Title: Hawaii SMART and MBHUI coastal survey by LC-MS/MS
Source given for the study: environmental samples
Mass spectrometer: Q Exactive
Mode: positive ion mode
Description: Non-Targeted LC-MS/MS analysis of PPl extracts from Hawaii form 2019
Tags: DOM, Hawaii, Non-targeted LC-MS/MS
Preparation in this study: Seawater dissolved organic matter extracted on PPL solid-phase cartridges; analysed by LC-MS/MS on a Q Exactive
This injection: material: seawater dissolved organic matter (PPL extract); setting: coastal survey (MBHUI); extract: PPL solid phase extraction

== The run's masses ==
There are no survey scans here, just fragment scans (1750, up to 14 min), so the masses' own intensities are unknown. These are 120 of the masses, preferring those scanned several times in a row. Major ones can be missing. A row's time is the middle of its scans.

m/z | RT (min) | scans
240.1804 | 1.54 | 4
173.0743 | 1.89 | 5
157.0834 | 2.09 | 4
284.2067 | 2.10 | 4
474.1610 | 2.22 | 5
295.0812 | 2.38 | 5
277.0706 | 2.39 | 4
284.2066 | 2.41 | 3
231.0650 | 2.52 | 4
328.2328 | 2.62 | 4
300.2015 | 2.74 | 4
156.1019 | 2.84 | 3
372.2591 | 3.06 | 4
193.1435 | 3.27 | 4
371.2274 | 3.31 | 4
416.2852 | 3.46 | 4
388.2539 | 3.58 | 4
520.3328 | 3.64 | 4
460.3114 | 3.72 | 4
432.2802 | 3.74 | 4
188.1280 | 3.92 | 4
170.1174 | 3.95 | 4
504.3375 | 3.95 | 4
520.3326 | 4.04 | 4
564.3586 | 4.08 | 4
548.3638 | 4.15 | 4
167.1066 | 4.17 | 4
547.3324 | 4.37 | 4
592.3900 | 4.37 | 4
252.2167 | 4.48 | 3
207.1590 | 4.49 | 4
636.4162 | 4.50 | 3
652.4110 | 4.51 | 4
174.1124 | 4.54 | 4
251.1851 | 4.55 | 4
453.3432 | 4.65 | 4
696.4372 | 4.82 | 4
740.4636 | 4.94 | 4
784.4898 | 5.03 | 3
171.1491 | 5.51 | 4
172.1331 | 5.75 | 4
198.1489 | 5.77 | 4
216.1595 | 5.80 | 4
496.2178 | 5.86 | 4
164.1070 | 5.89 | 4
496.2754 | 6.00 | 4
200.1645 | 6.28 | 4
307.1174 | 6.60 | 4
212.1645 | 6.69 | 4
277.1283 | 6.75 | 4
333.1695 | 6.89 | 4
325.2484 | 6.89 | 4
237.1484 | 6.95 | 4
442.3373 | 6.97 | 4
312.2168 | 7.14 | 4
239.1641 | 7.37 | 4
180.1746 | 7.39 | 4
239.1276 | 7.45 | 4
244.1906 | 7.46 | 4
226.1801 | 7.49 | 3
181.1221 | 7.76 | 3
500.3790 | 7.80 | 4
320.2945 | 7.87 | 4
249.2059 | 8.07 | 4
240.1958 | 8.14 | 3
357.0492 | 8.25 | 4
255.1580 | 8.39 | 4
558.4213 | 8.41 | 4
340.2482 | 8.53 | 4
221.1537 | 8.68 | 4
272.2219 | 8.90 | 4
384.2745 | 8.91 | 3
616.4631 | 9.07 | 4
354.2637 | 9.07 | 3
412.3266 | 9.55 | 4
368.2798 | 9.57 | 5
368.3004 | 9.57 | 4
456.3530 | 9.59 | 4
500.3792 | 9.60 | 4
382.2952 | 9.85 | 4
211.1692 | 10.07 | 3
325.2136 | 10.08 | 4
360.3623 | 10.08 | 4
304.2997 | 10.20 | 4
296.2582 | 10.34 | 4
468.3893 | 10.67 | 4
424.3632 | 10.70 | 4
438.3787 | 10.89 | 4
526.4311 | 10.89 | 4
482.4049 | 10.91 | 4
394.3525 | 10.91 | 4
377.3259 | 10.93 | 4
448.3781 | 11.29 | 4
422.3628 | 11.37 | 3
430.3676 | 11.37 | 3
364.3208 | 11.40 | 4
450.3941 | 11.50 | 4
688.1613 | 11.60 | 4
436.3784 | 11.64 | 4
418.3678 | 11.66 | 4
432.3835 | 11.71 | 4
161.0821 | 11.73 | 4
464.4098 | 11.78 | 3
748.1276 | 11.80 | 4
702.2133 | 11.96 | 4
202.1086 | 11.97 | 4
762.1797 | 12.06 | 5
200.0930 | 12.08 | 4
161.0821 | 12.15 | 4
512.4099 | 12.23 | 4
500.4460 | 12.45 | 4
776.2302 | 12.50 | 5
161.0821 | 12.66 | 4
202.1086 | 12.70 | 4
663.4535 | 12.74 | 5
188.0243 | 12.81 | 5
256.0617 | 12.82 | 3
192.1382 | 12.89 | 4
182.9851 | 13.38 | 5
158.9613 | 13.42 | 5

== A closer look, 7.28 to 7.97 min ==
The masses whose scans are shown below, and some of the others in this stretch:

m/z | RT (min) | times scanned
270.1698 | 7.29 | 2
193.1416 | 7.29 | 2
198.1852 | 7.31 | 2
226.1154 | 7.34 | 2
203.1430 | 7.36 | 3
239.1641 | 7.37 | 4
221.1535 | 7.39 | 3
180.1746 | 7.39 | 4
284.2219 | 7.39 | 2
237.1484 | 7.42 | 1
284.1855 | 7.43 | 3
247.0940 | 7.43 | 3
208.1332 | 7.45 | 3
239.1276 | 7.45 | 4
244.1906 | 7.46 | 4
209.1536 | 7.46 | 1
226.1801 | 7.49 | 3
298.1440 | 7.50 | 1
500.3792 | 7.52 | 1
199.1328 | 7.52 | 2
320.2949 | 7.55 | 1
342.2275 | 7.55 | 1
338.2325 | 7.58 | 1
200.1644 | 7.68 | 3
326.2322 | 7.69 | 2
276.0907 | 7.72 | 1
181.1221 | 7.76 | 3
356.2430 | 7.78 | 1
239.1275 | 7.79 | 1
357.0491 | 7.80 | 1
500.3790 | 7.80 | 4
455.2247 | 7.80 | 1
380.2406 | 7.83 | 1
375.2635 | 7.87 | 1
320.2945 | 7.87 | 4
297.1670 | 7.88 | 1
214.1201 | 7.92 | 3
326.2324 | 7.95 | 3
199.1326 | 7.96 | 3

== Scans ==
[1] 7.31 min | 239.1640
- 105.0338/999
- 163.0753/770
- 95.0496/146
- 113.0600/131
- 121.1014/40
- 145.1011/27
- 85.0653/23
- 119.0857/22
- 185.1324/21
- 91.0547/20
C14H23O3+; most likely C14H22O3 as [M+H]+. No structure assigned. Confidence 0.85.
Peak assignments: m/z 95.0496 C6H7O+; m/z 105.0338 C7H5O+; m/z 113.0600 C6H9O2+; m/z 121.1014 C9H13+

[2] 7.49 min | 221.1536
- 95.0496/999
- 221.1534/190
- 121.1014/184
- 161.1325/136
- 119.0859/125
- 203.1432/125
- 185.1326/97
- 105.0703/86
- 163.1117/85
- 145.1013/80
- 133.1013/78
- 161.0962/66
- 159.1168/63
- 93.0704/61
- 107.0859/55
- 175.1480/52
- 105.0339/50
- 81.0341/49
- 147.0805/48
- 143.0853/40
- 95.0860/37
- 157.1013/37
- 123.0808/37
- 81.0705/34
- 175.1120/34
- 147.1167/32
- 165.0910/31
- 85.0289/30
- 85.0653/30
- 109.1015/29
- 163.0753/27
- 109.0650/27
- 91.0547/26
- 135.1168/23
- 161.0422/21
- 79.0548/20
The ion is C14H21O2+. Confidence 1.00.
Peak assignments: m/z 81.0341 C5H5O+; m/z 93.0704 C7H9+; m/z 95.0496 C6H7O+; m/z 105.0339 C7H5O+; m/z 105.0703 C8H9+; m/z 107.0859 C8H11+; m/z 119.0859 C9H11+; m/z 121.1014 C9H13+; m/z 133.1013 C10H13+ (loss of C4H8O2); m/z 143.0853 C11H11+; m/z 145.1013 C11H13+ (loss of C3H8O2); m/z 147.0805 C10H11O+ (loss of C4H10O); m/z 159.1168 C12H15+ (loss of C2H6O2); m/z 161.0962 C11H13O+ (loss of C3H8O); m/z 161.1325 C12H17+ (loss of C2H4O2); m/z 163.1117 C11H15O+ (loss of C3H6O); m/z 175.1480 C13H19+ (loss of CH2O2); m/z 185.1326 C14H17+ (loss of 2 H2O); m/z 203.1432 C14H19O+ (loss of H2O); m/z 221.1534 precursor

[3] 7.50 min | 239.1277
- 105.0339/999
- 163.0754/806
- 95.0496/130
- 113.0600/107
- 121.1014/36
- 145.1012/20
C13H19O4+; most likely C13H18O4 as [M+H]+. No structure assigned. Confidence 0.99. Likely class: Benzene and substituted derivatives.
Peak assignments: m/z 95.0496 C6H7O+; m/z 105.0339 C7H5O+; m/z 113.0600 C6H9O2+; m/z 163.0754 C10H11O2+ (loss of C3H8O2)

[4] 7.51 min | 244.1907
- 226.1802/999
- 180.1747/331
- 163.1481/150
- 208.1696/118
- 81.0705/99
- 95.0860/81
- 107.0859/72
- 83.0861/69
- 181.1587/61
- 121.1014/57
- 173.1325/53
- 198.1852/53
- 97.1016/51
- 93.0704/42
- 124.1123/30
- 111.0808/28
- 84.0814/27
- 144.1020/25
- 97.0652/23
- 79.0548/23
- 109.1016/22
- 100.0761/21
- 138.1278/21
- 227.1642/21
C13H26NO3+; most likely C13H25NO3 as [M+H]+. No structure assigned. Confidence 0.99. Likely class: Fatty Acyls.
Possible structures for C13H25NO3 [M+H]+ (probability): 13-amino-13-oxotridecanoic acid, NC(=O)CCCCCCCCCCCC(=O)O (in silico), p=0.21; something else, p=0.79
Peak assignments: m/z 81.0705 C6H9+; m/z 83.0861 C6H11+; m/z 93.0704 C7H9+; m/z 95.0860 C7H11+; m/z 97.1016 C7H13+; m/z 107.0859 C8H11+; m/z 121.1014 C9H13+; m/z 163.1481 C12H19+; m/z 173.1325 C13H17+; m/z 180.1747 C12H22N+ (loss of CH2O2 + H2O); m/z 181.1587 C12H21O+ (loss of CH5NO2); m/z 198.1852 C12H24NO+ (loss of CH2O2); m/z 208.1696 C13H22NO+ (loss of 2 H2O); m/z 226.1802 C13H24NO2+ (loss of H2O)

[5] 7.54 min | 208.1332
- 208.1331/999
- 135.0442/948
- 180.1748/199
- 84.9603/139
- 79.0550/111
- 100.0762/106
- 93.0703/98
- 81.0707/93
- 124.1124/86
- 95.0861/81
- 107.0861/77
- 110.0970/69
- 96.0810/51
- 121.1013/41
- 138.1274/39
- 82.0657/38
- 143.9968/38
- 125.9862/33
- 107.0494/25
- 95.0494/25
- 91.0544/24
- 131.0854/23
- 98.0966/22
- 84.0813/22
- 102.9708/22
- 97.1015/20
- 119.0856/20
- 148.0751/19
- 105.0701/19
The ion is C12H18NO2+. Confidence 1.00. Likely class: Benzene and substituted derivatives.
Peak assignments: m/z 79.0550 C6H7+; m/z 81.0707 C6H9+; m/z 82.0657 C5H8N+; m/z 93.0703 C7H9+; m/z 95.0861 C7H11+; m/z 96.0810 C6H10N+; m/z 100.0762 C5H10NO+; m/z 107.0861 C8H11+; m/z 110.0970 C7H12N+ (loss of C5H6O2); m/z 121.1013 C9H13+ (loss of C3H5NO2); m/z 124.1124 C8H14N+ (loss of C4H4O2); m/z 135.0442 C8H7O2+ (loss of C4H11N); m/z 138.1274 C9H16N+ (loss of C3H2O2); m/z 208.1331 precursor

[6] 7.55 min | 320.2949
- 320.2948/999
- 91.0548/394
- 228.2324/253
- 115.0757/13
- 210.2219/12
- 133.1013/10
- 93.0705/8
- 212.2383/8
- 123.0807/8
The ion is C21H38NO+. Confidence 1.00. Likely class: Benzene and substituted derivatives.
Possible structures for C21H38NO [M]+ (probability): benzyl-(2-hydroxydodecyl)-dimethylazanium, CCCCCCCCCCC(O)C[N+](C)(C)Cc1ccccc1, p=0.18; benzyl-(12-hydroxydodecyl)-dimethylazanium, C[N+](C)(CCCCCCCCCCCCO)Cc1ccccc1, p=0.12; benzyl-(11-hydroxydodecyl)-dimethylazanium, CC(O)CCCCCCCCCC[N+](C)(C)Cc1ccccc1, p=0.05; something else, p=0.65
Peak assignments: m/z 91.0548 C7H7+; m/z 228.2324 C14H30NO+ (loss of C7H8); m/z 320.2948 precursor

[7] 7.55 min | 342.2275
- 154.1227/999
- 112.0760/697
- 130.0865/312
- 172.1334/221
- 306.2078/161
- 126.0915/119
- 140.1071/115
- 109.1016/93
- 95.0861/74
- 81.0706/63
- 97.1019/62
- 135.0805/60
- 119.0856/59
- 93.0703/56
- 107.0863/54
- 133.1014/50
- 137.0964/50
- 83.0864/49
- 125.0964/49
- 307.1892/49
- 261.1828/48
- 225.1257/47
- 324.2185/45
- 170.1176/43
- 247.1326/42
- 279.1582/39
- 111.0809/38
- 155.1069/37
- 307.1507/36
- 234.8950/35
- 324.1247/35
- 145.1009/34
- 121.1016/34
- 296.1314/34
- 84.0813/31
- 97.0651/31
C18H32NO5+; most likely C18H31NO5 as [M+H]+. No structure assigned. Confidence 0.79.
Possible structures for C18H31NO5 [M+H]+ (probability): CC1CC(CCCCNCCC(O)CC2CC(C)C(=O)O2)OC1=O (in silico), p=0.04; COC1CCC(C(=O)NC2CCC(CCC(=O)O)CC2)C(OC)C1, p=0.04; CC1CC(CCCCNCCCCC2CC(CO)C(=O)O2)OC1=O (in silico), p=0.04; CC1CC(CCCCNCCCC(O)C2CC(C)C(=O)O2)OC1=O (in silico), p=0.03; something else, p=0.85
Peak assignments: m/z 81.0706 C6H9+; m/z 83.0864 C6H11+; m/z 93.0703 C7H9+; m/z 95.0861 C7H11+; m/z 97.1019 C7H13+; m/z 107.0863 C8H11+; m/z 109.1016 C8H13+; m/z 112.0760 C6H10NO+; m/z 119.0856 C9H11+; m/z 125.0964 C8H13O+; m/z 126.0915 C7H12NO+; m/z 130.0865 C6H12NO2+; m/z 133.1014 C10H13+; m/z 135.0805 C9H11O+; m/z 137.0964 C9H13O+; m/z 140.1071 C8H14NO+; m/z 154.1227 C9H16NO+; m/z 170.1176 C9H16NO2+; m/z 172.1334 C9H18NO2+; m/z 247.1326 C15H19O3+; m/z 306.2078 C18H28NO3+ (loss of 2 H2O); m/z 324.2185 C18H30NO4+ (loss of H2O)

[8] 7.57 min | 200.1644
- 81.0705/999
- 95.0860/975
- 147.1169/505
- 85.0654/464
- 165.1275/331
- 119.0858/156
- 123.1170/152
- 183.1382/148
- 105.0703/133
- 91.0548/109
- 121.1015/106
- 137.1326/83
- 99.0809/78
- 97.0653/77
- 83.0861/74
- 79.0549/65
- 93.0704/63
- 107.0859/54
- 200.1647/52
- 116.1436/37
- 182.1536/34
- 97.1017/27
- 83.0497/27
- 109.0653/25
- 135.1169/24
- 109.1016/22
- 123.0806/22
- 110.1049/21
The ion is C11H22NO2+. Confidence 0.96.
Peak assignments: m/z 79.0549 C6H7+; m/z 81.0705 C6H9+; m/z 83.0861 C6H11+; m/z 85.0654 C5H9O+; m/z 91.0548 C7H7+; m/z 93.0704 C7H9+; m/z 95.0860 C7H11+; m/z 97.0653 C6H9O+; m/z 99.0809 C6H11O+; m/z 105.0703 C8H9+; m/z 107.0859 C8H11+; m/z 119.0858 C9H11+; m/z 121.1015 C9H13+; m/z 123.1170 C9H15+ (loss of C2H7NO2); m/z 137.1326 C10H17+ (loss of CH5NO2); m/z 147.1169 C11H15+ (loss of 2 H2O + NH3); m/z 165.1275 C11H17O+ (loss of H2O + NH3); m/z 183.1382 C11H19O2+ (loss of NH3); m/z 200.1647 precursor

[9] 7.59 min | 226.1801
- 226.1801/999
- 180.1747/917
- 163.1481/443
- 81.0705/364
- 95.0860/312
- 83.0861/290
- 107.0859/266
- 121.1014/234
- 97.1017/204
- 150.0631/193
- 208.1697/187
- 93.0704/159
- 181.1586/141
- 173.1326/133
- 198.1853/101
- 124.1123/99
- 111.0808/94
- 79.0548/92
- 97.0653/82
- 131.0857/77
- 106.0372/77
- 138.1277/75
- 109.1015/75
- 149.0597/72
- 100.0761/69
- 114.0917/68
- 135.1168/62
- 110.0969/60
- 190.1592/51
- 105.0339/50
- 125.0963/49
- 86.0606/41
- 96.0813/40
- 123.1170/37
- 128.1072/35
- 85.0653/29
Appears at about the same time as scan 4, and together they fit one molecule, C13H25NO3, as [M+H]+ there and [M+H-H2O]+ here. The ion is then C13H24NO2+.
Peak assignments: m/z 79.0548 C6H7+; m/z 81.0705 C6H9+; m/z 83.0861 C6H11+; m/z 85.0653 C5H9O+; m/z 93.0704 C7H9+; m/z 95.0860 C7H11+; m/z 96.0813 C6H10N+; m/z 97.0653 C6H9O+; m/z 97.1017 C7H13+; m/z 100.0761 C5H10NO+; m/z 107.0859 C8H11+; m/z 109.1015 C8H13+; m/z 110.0969 C7H12N+; m/z 111.0808 C7H11O+; m/z 114.0917 C6H12NO+; m/z 121.1014 C9H13+; m/z 123.1170 C9H15+; m/z 124.1123 C8H14N+; m/z 125.0963 C8H13O+; m/z 128.1072 C7H14NO+ (loss of C6H10O); m/z 131.0857 C10H11+; m/z 135.1168 C10H15+ (loss of C3H9NO2); m/z 138.1277 C9H16N+ (loss of C4H8O2); m/z 163.1481 C12H19+ (loss of CH5NO2); m/z 173.1326 C13H17+ (loss of 2 H2O + NH3); m/z 180.1747 C12H22N+ (loss of CH2O2); m/z 181.1586 C12H21O+ (loss of CH3NO); m/z 190.1592 C13H20N+ (loss of 2 H2O); m/z 208.1697 C13H22NO+ (loss of H2O); m/z 226.1801 precursor

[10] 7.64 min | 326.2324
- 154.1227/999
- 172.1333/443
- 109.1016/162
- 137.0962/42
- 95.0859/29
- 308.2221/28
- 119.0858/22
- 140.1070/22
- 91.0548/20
C18H32NO4+; most likely C18H31NO4 as [M+H]+. No structure assigned. Confidence 0.87.
Peak assignments: m/z 109.1016 C8H13+; m/z 137.0962 C9H13O+; m/z 154.1227 C9H16NO+; m/z 172.1333 C9H18NO2+

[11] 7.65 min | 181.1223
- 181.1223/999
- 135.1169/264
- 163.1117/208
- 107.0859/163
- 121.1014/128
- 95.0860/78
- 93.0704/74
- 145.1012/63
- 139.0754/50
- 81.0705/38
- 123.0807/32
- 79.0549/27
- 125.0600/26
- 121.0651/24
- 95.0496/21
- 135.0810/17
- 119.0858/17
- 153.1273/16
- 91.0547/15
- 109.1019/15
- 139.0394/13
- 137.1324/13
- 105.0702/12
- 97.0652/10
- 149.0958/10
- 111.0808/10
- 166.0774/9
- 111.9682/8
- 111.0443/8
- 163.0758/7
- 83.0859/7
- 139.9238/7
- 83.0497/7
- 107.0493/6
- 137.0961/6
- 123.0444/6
[M+H]+ of Dihydroactinidiolide (C11H16O2); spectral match. CC1(C)CCCC2(C)OC(=O)C=C12. Belongs to Organoheterocyclic compounds > Benzofurans.
Peak assignments: m/z 79.0549 C6H7+; m/z 81.0705 C6H9+; m/z 83.0859 C6H11+ (loss of C5H6O2); m/z 91.0547 C7H7+ (loss of C4H10O2); m/z 93.0704 C7H9+ (loss of C4H8O2); m/z 95.0860 C7H11+ (loss of C4H6O2); m/z 97.0652 C6H9O+ (loss of C5H8O); m/z 105.0702 C8H9+ (loss of C3H8O2); m/z 107.0493 C7H7O+ (loss of C4H10O); m/z 107.0859 C8H11+ (loss of C3H6O2); m/z 109.1019 C8H13+ (loss of C3H4O2); m/z 111.0443 C6H7O2+ (loss of C5H10); m/z 119.0858 C9H11+ (loss of C2H6O2); m/z 121.0651 C8H9O+ (loss of C3H8O); m/z 121.1014 C9H13+ (loss of C2H4O2); m/z 123.0807 C8H11O+ (loss of C3H6O); m/z 125.0600 C7H9O2+ (loss of C4H8); m/z 135.1169 C10H15+ (loss of CH2O2); m/z 137.1324 C10H17+ (loss of CO2); m/z 139.0754 C8H11O2+ (loss of C3H6); m/z 145.1012 C11H13+ (loss of 2 H2O); m/z 153.1273 C10H17O+ (loss of CO); m/z 163.1117 C11H15O+ (loss of H2O); m/z 181.1223 precursor

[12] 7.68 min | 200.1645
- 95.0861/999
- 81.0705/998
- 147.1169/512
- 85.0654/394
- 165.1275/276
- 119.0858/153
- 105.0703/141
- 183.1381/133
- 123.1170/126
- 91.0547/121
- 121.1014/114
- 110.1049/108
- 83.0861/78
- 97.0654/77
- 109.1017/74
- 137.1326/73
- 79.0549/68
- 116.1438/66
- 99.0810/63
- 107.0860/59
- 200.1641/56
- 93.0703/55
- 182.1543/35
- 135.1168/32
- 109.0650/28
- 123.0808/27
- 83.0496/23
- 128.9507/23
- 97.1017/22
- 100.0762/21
The ion is C11H22NO2+. Confidence 0.96.
Peak assignments: m/z 79.0549 C6H7+; m/z 81.0705 C6H9+; m/z 83.0861 C6H11+; m/z 85.0654 C5H9O+; m/z 91.0547 C7H7+; m/z 93.0703 C7H9+; m/z 95.0861 C7H11+; m/z 97.0654 C6H9O+; m/z 99.0810 C6H11O+; m/z 105.0703 C8H9+; m/z 107.0860 C8H11+; m/z 109.1017 C8H13+ (loss of C3H9NO2); m/z 116.1438 C7H18N+ (loss of C4H4O2); m/z 119.0858 C9H11+; m/z 121.1014 C9H13+; m/z 123.1170 C9H15+ (loss of C2H7NO2); m/z 137.1326 C10H17+ (loss of CH5NO2); m/z 147.1169 C11H15+ (loss of 2 H2O + NH3); m/z 165.1275 C11H17O+ (loss of H2O + NH3); m/z 183.1381 C11H19O2+ (loss of NH3); m/z 200.1641 precursor

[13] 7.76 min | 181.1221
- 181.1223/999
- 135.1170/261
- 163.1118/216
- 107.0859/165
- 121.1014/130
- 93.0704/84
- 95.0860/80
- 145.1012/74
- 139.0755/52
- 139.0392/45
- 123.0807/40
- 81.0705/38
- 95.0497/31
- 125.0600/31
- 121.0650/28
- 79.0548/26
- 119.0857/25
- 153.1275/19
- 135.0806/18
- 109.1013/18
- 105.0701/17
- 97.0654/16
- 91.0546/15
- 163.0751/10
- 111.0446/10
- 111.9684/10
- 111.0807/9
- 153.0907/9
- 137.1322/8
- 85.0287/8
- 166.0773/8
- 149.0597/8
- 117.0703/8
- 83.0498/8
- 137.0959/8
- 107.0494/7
Level 2: Dihydroactinidiolide | C11H16O2 | [M+H]+ | CC1(C)CCCC2(C)OC(=O)C=C12. Compound class: Organoheterocyclic compounds / Benzofurans.
Peak assignments: m/z 79.0548 C6H7+; m/z 81.0705 C6H9+; m/z 91.0546 C7H7+ (loss of C4H10O2); m/z 93.0704 C7H9+ (loss of C4H8O2); m/z 95.0860 C7H11+ (loss of C4H6O2); m/z 97.0654 C6H9O+ (loss of C5H8O); m/z 105.0701 C8H9+ (loss of C3H8O2); m/z 107.0494 C7H7O+ (loss of C4H10O); m/z 107.0859 C8H11+ (loss of C3H6O2); m/z 109.1013 C8H13+ (loss of C3H4O2); m/z 111.0446 C6H7O2+ (loss of C5H10); m/z 119.0857 C9H11+ (loss of C2H6O2); m/z 121.0650 C8H9O+ (loss of C3H8O); m/z 121.1014 C9H13+ (loss of C2H4O2); m/z 123.0807 C8H11O+ (loss of C3H6O); m/z 125.0600 C7H9O2+ (loss of C4H8); m/z 135.1170 C10H15+ (loss of CH2O2); m/z 137.1322 C10H17+ (loss of CO2); m/z 139.0755 C8H11O2+ (loss of C3H6); m/z 145.1012 C11H13+ (loss of 2 H2O); m/z 153.1275 C10H17O+ (loss of CO); m/z 163.1118 C11H15O+ (loss of H2O); m/z 181.1223 precursor

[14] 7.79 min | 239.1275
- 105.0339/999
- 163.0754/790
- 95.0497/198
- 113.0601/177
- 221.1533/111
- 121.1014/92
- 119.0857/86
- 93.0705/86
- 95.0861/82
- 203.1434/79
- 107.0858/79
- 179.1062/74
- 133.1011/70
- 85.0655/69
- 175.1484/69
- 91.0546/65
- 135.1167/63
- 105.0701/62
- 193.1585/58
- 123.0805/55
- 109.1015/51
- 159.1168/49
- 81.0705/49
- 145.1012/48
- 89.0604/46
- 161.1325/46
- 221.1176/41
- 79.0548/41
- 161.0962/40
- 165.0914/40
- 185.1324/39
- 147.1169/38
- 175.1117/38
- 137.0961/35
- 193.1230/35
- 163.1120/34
C13H19O4+; most likely C13H18O4 as [M+H]+. No structure assigned. Confidence 0.94. Likely class: Benzene and substituted derivatives.
Peak assignments: m/z 79.0548 C6H7+; m/z 81.0705 C6H9+; m/z 85.0655 C5H9O+; m/z 89.0604 C4H9O2+; m/z 91.0546 C7H7+; m/z 93.0705 C7H9+; m/z 95.0497 C6H7O+; m/z 95.0861 C7H11+; m/z 105.0339 C7H5O+; m/z 105.0701 C8H9+; m/z 107.0858 C8H11+; m/z 109.1015 C8H13+; m/z 113.0601 C6H9O2+; m/z 119.0857 C9H11+; m/z 121.1014 C9H13+; m/z 123.0805 C8H11O+; m/z 133.1011 C10H13+; m/z 135.1167 C10H15+; m/z 145.1012 C11H13+ (loss of C2H6O4); m/z 159.1168 C12H15+ (loss of CH4O4); m/z 161.0962 C11H13O+ (loss of C2H6O3); m/z 161.1325 C12H17+ (loss of CH2O4); m/z 163.0754 C10H11O2+ (loss of C3H8O2); m/z 165.0914 C10H13O2+ (loss of C3H6O2); m/z 179.1062 C11H15O2+ (loss of C2H4O2); m/z 221.1176 C13H17O3+ (loss of H2O)

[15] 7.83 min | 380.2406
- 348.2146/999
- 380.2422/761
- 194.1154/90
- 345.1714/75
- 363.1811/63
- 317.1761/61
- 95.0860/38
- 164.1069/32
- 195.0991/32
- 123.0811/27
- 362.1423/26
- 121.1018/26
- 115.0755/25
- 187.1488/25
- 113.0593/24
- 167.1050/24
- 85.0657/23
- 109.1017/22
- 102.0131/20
C19H35NNaO5+; most likely C19H35NO5 as [M+Na]+. No structure assigned. Confidence 0.85.
Peak assignments: m/z 194.1154 C9H17NNaO2+; m/z 348.2146 C18H31NNaO4+ (loss of CH4O); m/z 380.2422 precursor

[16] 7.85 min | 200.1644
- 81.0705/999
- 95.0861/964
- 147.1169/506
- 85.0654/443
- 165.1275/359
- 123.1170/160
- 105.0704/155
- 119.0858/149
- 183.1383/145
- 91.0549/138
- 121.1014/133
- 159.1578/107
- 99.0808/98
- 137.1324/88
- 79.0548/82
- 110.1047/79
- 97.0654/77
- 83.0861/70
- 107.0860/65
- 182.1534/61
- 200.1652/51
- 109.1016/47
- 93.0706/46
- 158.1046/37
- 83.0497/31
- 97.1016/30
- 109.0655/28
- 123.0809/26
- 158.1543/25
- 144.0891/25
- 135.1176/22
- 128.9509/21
The ion is C11H22NO2+. Confidence 0.96.
Peak assignments: m/z 79.0548 C6H7+; m/z 81.0705 C6H9+; m/z 83.0861 C6H11+; m/z 85.0654 C5H9O+; m/z 91.0549 C7H7+; m/z 93.0706 C7H9+; m/z 95.0861 C7H11+; m/z 97.0654 C6H9O+; m/z 99.0808 C6H11O+; m/z 105.0704 C8H9+; m/z 107.0860 C8H11+; m/z 109.1016 C8H13+ (loss of C3H9NO2); m/z 119.0858 C9H11+; m/z 121.1014 C9H13+; m/z 123.1170 C9H15+ (loss of C2H7NO2); m/z 137.1324 C10H17+ (loss of CH5NO2); m/z 147.1169 C11H15+ (loss of 2 H2O + NH3); m/z 165.1275 C11H17O+ (loss of H2O + NH3); m/z 183.1383 C11H19O2+ (loss of NH3); m/z 200.1652 precursor

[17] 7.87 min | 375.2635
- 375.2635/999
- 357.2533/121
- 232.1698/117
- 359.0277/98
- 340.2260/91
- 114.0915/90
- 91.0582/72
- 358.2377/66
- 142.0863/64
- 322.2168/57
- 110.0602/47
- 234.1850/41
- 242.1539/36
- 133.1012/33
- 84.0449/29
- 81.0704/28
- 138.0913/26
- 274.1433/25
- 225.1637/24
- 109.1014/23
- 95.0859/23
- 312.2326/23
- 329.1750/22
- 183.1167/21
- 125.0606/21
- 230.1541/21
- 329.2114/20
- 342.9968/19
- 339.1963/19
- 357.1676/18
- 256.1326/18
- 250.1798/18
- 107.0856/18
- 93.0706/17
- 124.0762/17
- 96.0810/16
Best ion formula, uncertain: C22H35N2O3+. Confidence 0.82.
Possible structures for C22H31NO3 [M+NH4]+ (probability): CC1(O)CCC2C3CCC45OC4(C)C(=O)C(C#N)CC5(C)C3CCC21C, p=0.14; something else, p=0.86
Peak assignments: m/z 81.0704 C6H9+; m/z 84.0449 C4H6NO+; m/z 93.0706 C7H9+; m/z 95.0859 C7H11+; m/z 96.0810 C6H10N+; m/z 107.0856 C8H11+; m/z 109.1014 C8H13+; m/z 110.0602 C6H8NO+; m/z 114.0915 C6H12NO+; m/z 124.0762 C7H10NO+; m/z 125.0606 C7H9O2+; m/z 133.1012 C10H13+; m/z 138.0913 C8H12NO+; m/z 142.0863 C7H12NO2+; m/z 183.1167 C14H15+; m/z 225.1637 C17H21+; m/z 230.1541 C15H20NO+; m/z 232.1698 C15H22NO+; m/z 234.1850 C15H24NO+; m/z 242.1539 C16H20NO+; m/z 312.2326 C21H30NO+ (loss of CH5NO2); m/z 322.2168 C22H28NO+ (loss of 2 H2O + NH3); m/z 329.2114 C21H29O3+ (loss of CH6N2); m/z 358.2377 C22H32NO3+ (loss of NH3); m/z 375.2635 precursor

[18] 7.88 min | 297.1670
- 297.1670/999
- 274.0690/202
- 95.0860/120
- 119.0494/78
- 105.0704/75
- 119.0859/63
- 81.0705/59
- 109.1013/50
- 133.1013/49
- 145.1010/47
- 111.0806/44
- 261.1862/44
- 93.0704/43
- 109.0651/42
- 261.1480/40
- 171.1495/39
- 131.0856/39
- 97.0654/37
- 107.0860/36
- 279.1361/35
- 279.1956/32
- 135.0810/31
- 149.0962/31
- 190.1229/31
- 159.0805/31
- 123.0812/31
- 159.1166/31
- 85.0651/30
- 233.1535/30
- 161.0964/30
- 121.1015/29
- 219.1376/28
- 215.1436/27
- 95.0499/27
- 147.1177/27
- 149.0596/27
C14H26NaO5+; most likely C14H26O5 as [M+Na]+. No structure assigned. Another ion of the same compound would help confirm this. Confidence 0.84.
Peak assignments: m/z 81.0705 C6H9+; m/z 85.0651 C5H9O+; m/z 93.0704 C7H9+; m/z 95.0499 C6H7O+; m/z 95.0860 C7H11+; m/z 97.0654 C6H9O+; m/z 105.0704 C8H9+; m/z 107.0860 C8H11+; m/z 109.0651 C7H9O+; m/z 109.1013 C8H13+; m/z 111.0806 C7H11O+; m/z 119.0494 C8H7O+; m/z 119.0859 C9H11+; m/z 121.1015 C9H13+; m/z 123.0812 C8H11O+; m/z 131.0856 C10H11+; m/z 133.1013 C10H13+; m/z 135.0810 C9H11O+; m/z 145.1010 C11H13+; m/z 147.1177 C11H15+; m/z 149.0596 C9H9O2+; m/z 149.0962 C10H13O+; m/z 159.0805 C11H11O+; m/z 159.1166 C12H15+; m/z 161.0964 C11H13O+; m/z 297.1670 precursor

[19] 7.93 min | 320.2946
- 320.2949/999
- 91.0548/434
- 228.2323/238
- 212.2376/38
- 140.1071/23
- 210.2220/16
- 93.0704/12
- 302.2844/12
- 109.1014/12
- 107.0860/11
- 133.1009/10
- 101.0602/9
The ion is C21H38NO+. Confidence 1.00. Likely class: Benzene and substituted derivatives.
Possible structures for C21H38NO [M]+ (probability): benzyl-(2-hydroxydodecyl)-dimethylazanium, CCCCCCCCCCC(O)C[N+](C)(C)Cc1ccccc1, p=0.18; benzyl-(12-hydroxydodecyl)-dimethylazanium, C[N+](C)(CCCCCCCCCCCCO)Cc1ccccc1, p=0.12; benzyl-(11-hydroxydodecyl)-dimethylazanium, CC(O)CCCCCCCCCC[N+](C)(C)Cc1ccccc1, p=0.05; something else, p=0.65
Peak assignments: m/z 91.0548 C7H7+; m/z 140.1071 C8H14NO+; m/z 212.2376 C14H30N+; m/z 228.2323 C14H30NO+ (loss of C7H8); m/z 320.2949 precursor

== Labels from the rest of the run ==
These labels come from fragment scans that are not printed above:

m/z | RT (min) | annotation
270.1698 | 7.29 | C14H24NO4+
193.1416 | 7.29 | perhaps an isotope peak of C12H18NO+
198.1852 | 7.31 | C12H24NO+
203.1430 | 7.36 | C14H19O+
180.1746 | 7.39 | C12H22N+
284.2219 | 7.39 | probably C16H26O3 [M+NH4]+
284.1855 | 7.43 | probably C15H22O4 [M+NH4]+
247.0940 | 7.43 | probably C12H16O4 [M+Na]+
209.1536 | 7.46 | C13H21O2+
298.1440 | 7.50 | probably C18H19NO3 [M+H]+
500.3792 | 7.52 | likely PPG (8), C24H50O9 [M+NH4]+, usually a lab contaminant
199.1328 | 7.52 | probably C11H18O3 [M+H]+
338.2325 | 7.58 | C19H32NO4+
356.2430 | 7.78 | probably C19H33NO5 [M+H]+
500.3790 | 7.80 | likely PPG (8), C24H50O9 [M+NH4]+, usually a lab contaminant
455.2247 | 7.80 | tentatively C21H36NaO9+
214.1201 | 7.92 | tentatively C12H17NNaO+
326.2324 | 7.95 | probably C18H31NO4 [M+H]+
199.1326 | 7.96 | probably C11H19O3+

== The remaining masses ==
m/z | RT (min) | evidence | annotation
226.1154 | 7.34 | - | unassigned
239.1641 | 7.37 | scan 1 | probably C14H22O3 [M+H]+
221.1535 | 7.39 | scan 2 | C14H21O2+
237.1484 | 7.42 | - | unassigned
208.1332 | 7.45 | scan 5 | C12H18NO2+
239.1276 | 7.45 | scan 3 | probably C13H18O4 [M+H]+
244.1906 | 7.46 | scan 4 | probably C13H25NO3 [M+H]+
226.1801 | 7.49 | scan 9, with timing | probably [M+H-H2O]+ of the molecule that gives 244.1906 (C13H25NO3)
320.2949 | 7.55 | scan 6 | C21H38NO+
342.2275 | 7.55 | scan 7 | probably C18H31NO5 [M+H]+
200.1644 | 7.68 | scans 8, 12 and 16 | C11H22NO2+
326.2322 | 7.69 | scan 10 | probably C18H31NO4 [M+H]+
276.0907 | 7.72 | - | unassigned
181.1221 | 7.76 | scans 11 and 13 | putatively Dihydroactinidiolide, C11H16O2 [M+H]+
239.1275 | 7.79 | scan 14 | probably C13H18O4 [M+H]+
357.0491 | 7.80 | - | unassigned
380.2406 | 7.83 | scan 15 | probably C19H35NO5 [M+Na]+
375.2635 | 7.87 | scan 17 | tentatively C22H35N2O3+
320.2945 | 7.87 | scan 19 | C21H38NO+
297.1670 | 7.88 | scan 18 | probably C14H26O5 [M+Na]+

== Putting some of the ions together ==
- At 7.46 min, 2 masses probably come from one molecule, C13H25NO3: 244.1906 [M+H]+ and 226.1801 [M+H-H2O]+.